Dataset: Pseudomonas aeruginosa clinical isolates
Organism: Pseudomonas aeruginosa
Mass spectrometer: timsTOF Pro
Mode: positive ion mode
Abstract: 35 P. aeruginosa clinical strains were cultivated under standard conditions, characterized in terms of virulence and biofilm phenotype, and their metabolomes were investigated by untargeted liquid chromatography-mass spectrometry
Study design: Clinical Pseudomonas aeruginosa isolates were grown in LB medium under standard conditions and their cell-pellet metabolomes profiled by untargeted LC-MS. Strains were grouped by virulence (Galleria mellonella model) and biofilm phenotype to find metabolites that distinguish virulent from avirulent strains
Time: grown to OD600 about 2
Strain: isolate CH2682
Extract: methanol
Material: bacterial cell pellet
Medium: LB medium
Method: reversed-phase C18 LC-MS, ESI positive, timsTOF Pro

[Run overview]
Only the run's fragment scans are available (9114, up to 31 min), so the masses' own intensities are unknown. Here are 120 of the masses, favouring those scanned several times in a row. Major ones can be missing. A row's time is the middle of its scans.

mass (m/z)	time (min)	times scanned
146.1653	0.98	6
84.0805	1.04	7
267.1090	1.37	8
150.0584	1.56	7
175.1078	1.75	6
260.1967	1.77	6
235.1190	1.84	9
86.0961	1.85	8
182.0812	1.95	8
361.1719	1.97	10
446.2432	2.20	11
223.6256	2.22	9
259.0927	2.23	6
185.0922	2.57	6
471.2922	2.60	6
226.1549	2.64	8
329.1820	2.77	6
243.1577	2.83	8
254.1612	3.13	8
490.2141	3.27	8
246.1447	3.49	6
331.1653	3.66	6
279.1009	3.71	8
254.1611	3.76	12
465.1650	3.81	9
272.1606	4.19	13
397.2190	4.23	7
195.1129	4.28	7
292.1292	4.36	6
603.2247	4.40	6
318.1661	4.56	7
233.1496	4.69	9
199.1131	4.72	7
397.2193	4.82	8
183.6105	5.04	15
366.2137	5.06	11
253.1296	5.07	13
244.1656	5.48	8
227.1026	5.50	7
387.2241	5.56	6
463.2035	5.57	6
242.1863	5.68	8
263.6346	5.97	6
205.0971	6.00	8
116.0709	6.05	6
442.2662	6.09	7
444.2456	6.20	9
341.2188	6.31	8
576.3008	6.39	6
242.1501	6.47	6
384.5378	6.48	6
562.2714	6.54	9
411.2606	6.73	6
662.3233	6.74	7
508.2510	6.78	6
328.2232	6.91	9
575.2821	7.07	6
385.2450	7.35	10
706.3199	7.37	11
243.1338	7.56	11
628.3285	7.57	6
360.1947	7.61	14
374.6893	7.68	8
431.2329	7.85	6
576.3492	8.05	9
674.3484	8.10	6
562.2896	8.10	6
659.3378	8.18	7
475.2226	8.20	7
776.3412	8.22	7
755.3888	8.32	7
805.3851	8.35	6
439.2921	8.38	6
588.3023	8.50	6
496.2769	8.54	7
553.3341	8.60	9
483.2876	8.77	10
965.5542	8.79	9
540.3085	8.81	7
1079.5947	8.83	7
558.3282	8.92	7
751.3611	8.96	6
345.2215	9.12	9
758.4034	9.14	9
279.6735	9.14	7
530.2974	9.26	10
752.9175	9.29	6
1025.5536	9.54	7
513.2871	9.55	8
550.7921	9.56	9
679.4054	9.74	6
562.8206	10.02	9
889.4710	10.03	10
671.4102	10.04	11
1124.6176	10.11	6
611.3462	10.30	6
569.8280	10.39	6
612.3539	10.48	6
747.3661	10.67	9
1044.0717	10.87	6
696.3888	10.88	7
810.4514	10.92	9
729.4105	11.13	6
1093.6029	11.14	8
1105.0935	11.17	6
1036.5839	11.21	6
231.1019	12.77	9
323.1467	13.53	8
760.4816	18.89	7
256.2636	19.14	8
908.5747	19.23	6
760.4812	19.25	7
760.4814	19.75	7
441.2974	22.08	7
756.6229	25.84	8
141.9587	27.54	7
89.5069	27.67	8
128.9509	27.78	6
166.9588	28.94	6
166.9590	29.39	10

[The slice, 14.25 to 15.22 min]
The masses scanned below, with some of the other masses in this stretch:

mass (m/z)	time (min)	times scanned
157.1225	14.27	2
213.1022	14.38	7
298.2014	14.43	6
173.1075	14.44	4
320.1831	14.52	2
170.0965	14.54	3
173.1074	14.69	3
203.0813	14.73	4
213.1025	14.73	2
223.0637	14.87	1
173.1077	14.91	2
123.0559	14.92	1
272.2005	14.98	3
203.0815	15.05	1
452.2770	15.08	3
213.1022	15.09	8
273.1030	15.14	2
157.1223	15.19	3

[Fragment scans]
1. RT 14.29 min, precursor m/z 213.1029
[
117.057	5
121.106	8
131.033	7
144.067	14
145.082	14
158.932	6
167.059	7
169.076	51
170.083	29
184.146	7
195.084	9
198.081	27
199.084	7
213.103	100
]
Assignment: The ion is C13H13N2O+. This scan alone may not settle the call.

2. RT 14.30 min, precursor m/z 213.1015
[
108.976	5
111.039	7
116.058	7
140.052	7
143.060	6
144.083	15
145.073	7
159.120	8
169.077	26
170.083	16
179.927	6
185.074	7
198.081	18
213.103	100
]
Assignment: The ion is C13H13N2O+. This scan alone may not settle the call.

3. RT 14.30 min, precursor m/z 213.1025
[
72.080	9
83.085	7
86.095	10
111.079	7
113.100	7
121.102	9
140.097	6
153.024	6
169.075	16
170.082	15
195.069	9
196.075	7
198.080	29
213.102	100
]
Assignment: Ion C13H13N2O+, likely [M+H]+ of C13H12N2O; structure open.

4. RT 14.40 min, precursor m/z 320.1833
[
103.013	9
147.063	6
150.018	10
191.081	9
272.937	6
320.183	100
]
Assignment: The ion is C16H27NNaO4+. This ion alone may not settle the call.

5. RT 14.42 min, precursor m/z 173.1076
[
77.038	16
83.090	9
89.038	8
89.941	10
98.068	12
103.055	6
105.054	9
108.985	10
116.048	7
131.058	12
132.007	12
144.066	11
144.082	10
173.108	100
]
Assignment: Best ion formula, uncertain: C11H13N2+.

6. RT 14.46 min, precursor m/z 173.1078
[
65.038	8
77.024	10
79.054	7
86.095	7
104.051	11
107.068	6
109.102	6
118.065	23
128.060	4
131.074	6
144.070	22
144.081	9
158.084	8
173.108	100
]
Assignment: Best ion formula, uncertain: C11H13N2+.

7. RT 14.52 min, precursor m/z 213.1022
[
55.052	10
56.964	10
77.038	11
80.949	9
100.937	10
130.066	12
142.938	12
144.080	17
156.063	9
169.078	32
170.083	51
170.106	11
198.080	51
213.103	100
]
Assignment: Ion C13H13N2O+, likely [M+H]+ of C13H12N2O; structure open.

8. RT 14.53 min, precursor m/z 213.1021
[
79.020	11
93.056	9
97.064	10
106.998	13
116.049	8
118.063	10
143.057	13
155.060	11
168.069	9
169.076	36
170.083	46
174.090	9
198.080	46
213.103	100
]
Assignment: Ion C13H13N2O+, likely [M+H]+ of C13H12N2O; structure open. This scan alone may not settle the call. Estimated probability 0.85.
Peaks: 93.056 C6H7N+• | 97.064 C6H9O+ | 116.049 C8H6N+ | 155.060 C10H7N2+ | 168.069 C11H8N2+• | 169.076 C11H9N2+ | 198.080 C12H10N2O+• | 213.103 C13H13N2O+ precursor
Possible structures for C13H12N2O [M+H]+ (probability): Harmine, COc1ccc2c(c1)[nH]c1c(C)nccc12, p=0.35 | 6-Methoxyharman, COc1ccc2[nH]c3c(C)nccc3c2c1, p=0.06 | something else, p=0.59

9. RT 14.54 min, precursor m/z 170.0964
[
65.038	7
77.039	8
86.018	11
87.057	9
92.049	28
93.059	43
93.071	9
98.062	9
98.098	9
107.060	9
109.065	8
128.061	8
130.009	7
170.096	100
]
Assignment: The ion is C12H12N+.

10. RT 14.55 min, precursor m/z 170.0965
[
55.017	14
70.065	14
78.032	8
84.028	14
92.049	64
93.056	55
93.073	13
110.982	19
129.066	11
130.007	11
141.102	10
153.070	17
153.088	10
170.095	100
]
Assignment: The ion is C12H12N+.

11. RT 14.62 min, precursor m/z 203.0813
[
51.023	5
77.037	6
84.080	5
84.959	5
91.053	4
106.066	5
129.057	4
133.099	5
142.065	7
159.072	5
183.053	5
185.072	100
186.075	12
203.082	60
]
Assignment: Tentatively Vasicinone, O=c1c2ccccc2nc2n1CCC2O (C11H10N2O2, [M+H]+). This scan alone may not settle the call. Estimated probability 0.57.
Peaks: 51.023 C4H3+ | 91.053 C7H7+ | 106.066 C7H8N+ | 142.065 C10H8N+ | 185.072 C11H9N2O+ | 203.082 C11H11N2O2+ precursor
Possible structures for C11H10N2O2 [M+H]+ (probability): Vasicinone, O=c1c2ccccc2nc2n1CCC2O, p=0.57 | something else, p=0.43

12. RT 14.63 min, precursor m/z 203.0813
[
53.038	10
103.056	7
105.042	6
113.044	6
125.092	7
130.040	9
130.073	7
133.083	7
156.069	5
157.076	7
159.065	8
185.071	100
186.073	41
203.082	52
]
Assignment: [M+H]+ of C11H10N2O2, probably Vasicinone, O=c1c2ccccc2nc2n1CCC2O. This scan alone may not settle the call. Estimated probability 0.83.
Peaks: 53.038 C4H5+ | 157.076 C10H9N2+ | 185.071 C11H9N2O+ | 203.082 C11H11N2O2+ precursor
Possible structures for C11H10N2O2 [M+H]+ (probability): Vasicinone, O=c1c2ccccc2nc2n1CCC2O, p=0.83 | something else, p=0.17

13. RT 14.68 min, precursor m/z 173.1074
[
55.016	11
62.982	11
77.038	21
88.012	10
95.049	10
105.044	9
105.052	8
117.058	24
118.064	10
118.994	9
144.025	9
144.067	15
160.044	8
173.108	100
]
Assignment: Best ion formula, uncertain: C11H13N2+.

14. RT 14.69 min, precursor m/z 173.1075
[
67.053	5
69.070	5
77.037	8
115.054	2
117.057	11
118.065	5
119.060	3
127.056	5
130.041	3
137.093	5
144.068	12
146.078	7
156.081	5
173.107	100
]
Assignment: Best ion formula, uncertain: C11H13N2+. Estimated probability 0.89.
Peaks: 69.070 C5H9+ | 115.054 C9H7+ | 117.057 C8H7N+• | 118.065 C8H8N+ | 144.068 C9H8N2+• | 156.081 C11H10N+ | 173.107 C11H13N2+ precursor

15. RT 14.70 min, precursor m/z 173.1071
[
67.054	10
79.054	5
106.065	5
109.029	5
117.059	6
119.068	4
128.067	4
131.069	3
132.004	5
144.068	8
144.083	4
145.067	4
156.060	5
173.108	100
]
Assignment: The ion is C11H13N2+.

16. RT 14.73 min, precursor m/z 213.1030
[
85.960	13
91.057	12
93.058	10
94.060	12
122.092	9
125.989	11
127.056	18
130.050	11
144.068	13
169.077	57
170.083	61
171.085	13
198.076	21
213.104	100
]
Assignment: The ion is C13H13N2O+. This scan alone may not settle the call.

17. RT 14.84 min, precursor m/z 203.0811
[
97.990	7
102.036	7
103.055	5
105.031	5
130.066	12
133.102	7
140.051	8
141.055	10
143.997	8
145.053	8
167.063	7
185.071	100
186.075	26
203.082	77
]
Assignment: [M+H]+ of C11H10N2O2, probably Vasicinone, O=c1c2ccccc2nc2n1CCC2O. This scan alone may not settle the call. Estimated probability 0.82.
Peaks: 103.055 C8H7+ | 185.071 C11H9N2O+ | 203.082 C11H11N2O2+ precursor
Possible structures for C11H10N2O2 [M+H]+ (probability): Vasicinone, O=c1c2ccccc2nc2n1CCC2O, p=0.82 | something else, p=0.18

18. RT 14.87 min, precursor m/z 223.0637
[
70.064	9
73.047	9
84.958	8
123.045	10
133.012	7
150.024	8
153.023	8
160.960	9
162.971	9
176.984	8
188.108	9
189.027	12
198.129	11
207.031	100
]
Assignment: Best ion formula, uncertain: C9H19S3+. This scan alone may not settle the call.

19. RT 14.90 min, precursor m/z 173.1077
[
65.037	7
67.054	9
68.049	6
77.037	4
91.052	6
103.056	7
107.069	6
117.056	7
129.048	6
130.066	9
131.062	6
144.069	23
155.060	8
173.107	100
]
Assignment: Best ion formula, uncertain: C11H13N2+.

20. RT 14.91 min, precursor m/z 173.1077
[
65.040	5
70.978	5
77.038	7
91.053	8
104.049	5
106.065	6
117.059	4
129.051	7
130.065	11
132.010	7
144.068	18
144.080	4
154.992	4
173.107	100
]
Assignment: Best ion formula, uncertain: C11H13N2+. Estimated probability 0.80.
Peaks: 65.040 C5H5+ | 77.038 C6H5+ | 104.049 C7H6N+ | 106.065 C7H8N+ | 130.065 C9H8N+ | 144.068 C9H8N2+• | 173.107 C11H13N2+ precursor

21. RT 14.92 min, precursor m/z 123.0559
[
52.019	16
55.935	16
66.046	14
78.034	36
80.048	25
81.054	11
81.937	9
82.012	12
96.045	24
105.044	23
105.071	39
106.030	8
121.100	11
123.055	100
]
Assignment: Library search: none. No confident formula. Mass differences fit NH3 to 106.030, HCN to 96.045, CH3NO to 78.034. Low-mass fragments fit 78.034 C5H4N+, 52.019 C3H2N+.

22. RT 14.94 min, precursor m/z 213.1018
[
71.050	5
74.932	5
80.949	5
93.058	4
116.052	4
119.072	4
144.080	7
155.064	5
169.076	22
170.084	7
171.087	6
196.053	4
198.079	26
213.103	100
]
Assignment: Ion C13H13N2O+, likely [M+H]+ of C13H12N2O; structure open. This scan alone may not settle the call. Estimated probability 0.83.
Peaks: 71.050 C4H7O+ | 93.058 C6H7N+• | 119.072 C8H9N+• | 169.076 C11H9N2+ | 170.084 C11H10N2+• | 198.079 C12H10N2O+• | 213.103 C13H13N2O+ precursor
Possible structures for C13H12N2O [M+H]+ (probability): Harmine, COc1ccc2c(c1)[nH]c1c(C)nccc12, p=0.34 | 7-methoxy-1-methyl-2H-pyrido[3,4-b]indole, COc1ccc2c3cc[nH]c(C)c-3nc2c1, p=0.16 | 6-Methoxyharman, COc1ccc2[nH]c3c(C)nccc3c2c1, p=0.16 | something else, p=0.34

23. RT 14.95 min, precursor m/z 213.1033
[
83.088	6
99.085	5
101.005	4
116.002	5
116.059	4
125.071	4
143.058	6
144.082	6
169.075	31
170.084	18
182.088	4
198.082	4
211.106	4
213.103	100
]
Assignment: The ion is C13H13N2O+. This scan alone may not settle the call.

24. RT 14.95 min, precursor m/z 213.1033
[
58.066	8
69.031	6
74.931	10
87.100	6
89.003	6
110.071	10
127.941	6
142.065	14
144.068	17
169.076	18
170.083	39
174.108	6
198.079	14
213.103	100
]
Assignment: Best ion formula, uncertain: C13H13N2O+. This scan alone may not settle the call.

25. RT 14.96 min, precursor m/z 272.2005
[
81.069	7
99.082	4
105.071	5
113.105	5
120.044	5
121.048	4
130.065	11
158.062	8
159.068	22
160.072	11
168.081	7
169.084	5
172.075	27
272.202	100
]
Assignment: Tentatively 2-Nonylquinolin-4(1h)-One, CCCCCCCCCc1cc(=O)c2ccccc2[nH]1 or a related isomer (C18H25NO, [M+H]+).

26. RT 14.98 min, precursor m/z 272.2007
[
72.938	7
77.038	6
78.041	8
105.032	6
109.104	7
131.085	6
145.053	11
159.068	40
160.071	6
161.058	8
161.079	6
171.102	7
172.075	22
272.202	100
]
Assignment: Tentatively 2-Nonylquinolin-4(1h)-One, CCCCCCCCCc1cc(=O)c2ccccc2[nH]1 or a related isomer (C18H25NO, [M+H]+).

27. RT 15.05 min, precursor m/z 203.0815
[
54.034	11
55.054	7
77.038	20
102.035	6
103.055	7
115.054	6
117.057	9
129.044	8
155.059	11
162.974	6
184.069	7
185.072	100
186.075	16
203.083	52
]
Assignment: Tentatively Vasicinone, O=c1c2ccccc2nc2n1CCC2O (C11H10N2O2, [M+H]+). Estimated probability 0.58. Class: Diazanaphthalenes.
Peaks: 54.034 C3H4N+ | 55.054 C4H7+ | 77.038 C6H5+ | 102.035 C7H4N+ | 103.055 C8H7+ | 115.054 C9H7+ | 129.044 C8H5N2+ | 185.072 C11H9N2O+ | 203.083 C11H11N2O2+ precursor
Possible structures for C11H10N2O2 [M+H]+ (probability): Vasicinone, O=c1c2ccccc2nc2n1CCC2O, p=0.58 | something else, p=0.42

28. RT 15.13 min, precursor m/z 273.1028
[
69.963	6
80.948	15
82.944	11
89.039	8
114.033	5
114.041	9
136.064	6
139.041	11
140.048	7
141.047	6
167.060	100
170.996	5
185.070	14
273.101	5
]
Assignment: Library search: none. Formula candidates: C18H13N2O+, score 0.48. Low-mass fragments fit 89.039 C7H5+.

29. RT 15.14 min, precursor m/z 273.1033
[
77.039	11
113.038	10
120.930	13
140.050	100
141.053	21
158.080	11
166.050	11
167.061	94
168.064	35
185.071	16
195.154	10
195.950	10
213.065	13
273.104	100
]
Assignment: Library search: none. No confident formula. Low-mass fragments fit 167.061 C11H7N2+, 140.050 C10H6N+, 113.038 C9H5+, 77.039 C6H5+.

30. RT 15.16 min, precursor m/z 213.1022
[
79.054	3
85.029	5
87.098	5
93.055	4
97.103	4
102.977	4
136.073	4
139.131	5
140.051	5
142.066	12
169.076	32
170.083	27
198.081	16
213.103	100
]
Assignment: Tentatively Harmine, COc1ccc2c(c1)[nH]c1c(C)nccc12 or a related isomer (C13H12N2O, [M+H]+). Estimated probability 0.60.
Peaks: 79.054 C6H7+ | 142.066 C10H8N+ | 169.076 C11H9N2+ | 170.083 C11H10N2+• | 213.103 C13H13N2O+ precursor
Possible structures for C13H12N2O [M+H]+ (probability): Harmine, COc1ccc2c(c1)[nH]c1c(C)nccc12, p=0.39 | 6-Methoxyharman, COc1ccc2[nH]c3c(C)nccc3c2c1, p=0.11 | something else, p=0.50

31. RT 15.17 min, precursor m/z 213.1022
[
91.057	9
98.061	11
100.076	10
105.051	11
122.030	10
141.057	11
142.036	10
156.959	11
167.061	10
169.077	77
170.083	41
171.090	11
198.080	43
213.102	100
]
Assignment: Ion C13H13N2O+, likely [M+H]+ of C13H12N2O; structure open.

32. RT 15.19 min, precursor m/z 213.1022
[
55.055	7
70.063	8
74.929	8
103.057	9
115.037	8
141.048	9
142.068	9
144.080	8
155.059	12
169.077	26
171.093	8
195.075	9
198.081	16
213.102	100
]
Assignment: Tentatively Harmine, COc1ccc2c(c1)[nH]c1c(C)nccc12 or a related isomer (C13H12N2O, [M+H]+).

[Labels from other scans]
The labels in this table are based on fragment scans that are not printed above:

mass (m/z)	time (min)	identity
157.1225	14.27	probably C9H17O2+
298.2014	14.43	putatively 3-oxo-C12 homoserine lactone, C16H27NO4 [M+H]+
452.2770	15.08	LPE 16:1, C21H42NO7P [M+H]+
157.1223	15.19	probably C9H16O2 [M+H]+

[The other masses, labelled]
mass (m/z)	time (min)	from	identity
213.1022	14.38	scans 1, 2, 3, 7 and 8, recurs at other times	probably C13H12N2O [M+H]+ (perhaps background, or a peak's tail)
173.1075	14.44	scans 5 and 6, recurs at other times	tentatively C11H13N2+ (perhaps background, or a peak's tail)
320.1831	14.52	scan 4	probably C16H27NNaO4+
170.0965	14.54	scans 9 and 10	probably C12H12N+
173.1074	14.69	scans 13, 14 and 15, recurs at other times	tentatively C11H13N2+ (perhaps background, or a peak's tail)
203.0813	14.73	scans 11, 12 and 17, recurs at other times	likely Vasicinone, C11H10N2O2 [M+H]+ (perhaps background, or a peak's tail)
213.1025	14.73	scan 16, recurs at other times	probably C13H13N2O+ (perhaps background, or a peak's tail)
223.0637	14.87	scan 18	tentatively C9H19S3+
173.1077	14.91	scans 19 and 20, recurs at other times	tentatively C11H13N2+ (perhaps background, or a peak's tail)
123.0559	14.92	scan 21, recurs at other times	not assigned (perhaps background, or a peak's tail)
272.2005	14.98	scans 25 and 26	tentatively 2-Nonylquinolin-4(1h)-One or an isomer, C18H25NO [M+H]+
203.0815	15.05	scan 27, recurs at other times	tentatively Vasicinone, C11H10N2O2 [M+H]+ (perhaps background, or a peak's tail)
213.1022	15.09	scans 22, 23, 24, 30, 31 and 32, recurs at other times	tentatively Harmine or an isomer, C13H12N2O [M+H]+ (perhaps background, or a peak's tail)
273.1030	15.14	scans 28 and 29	not assigned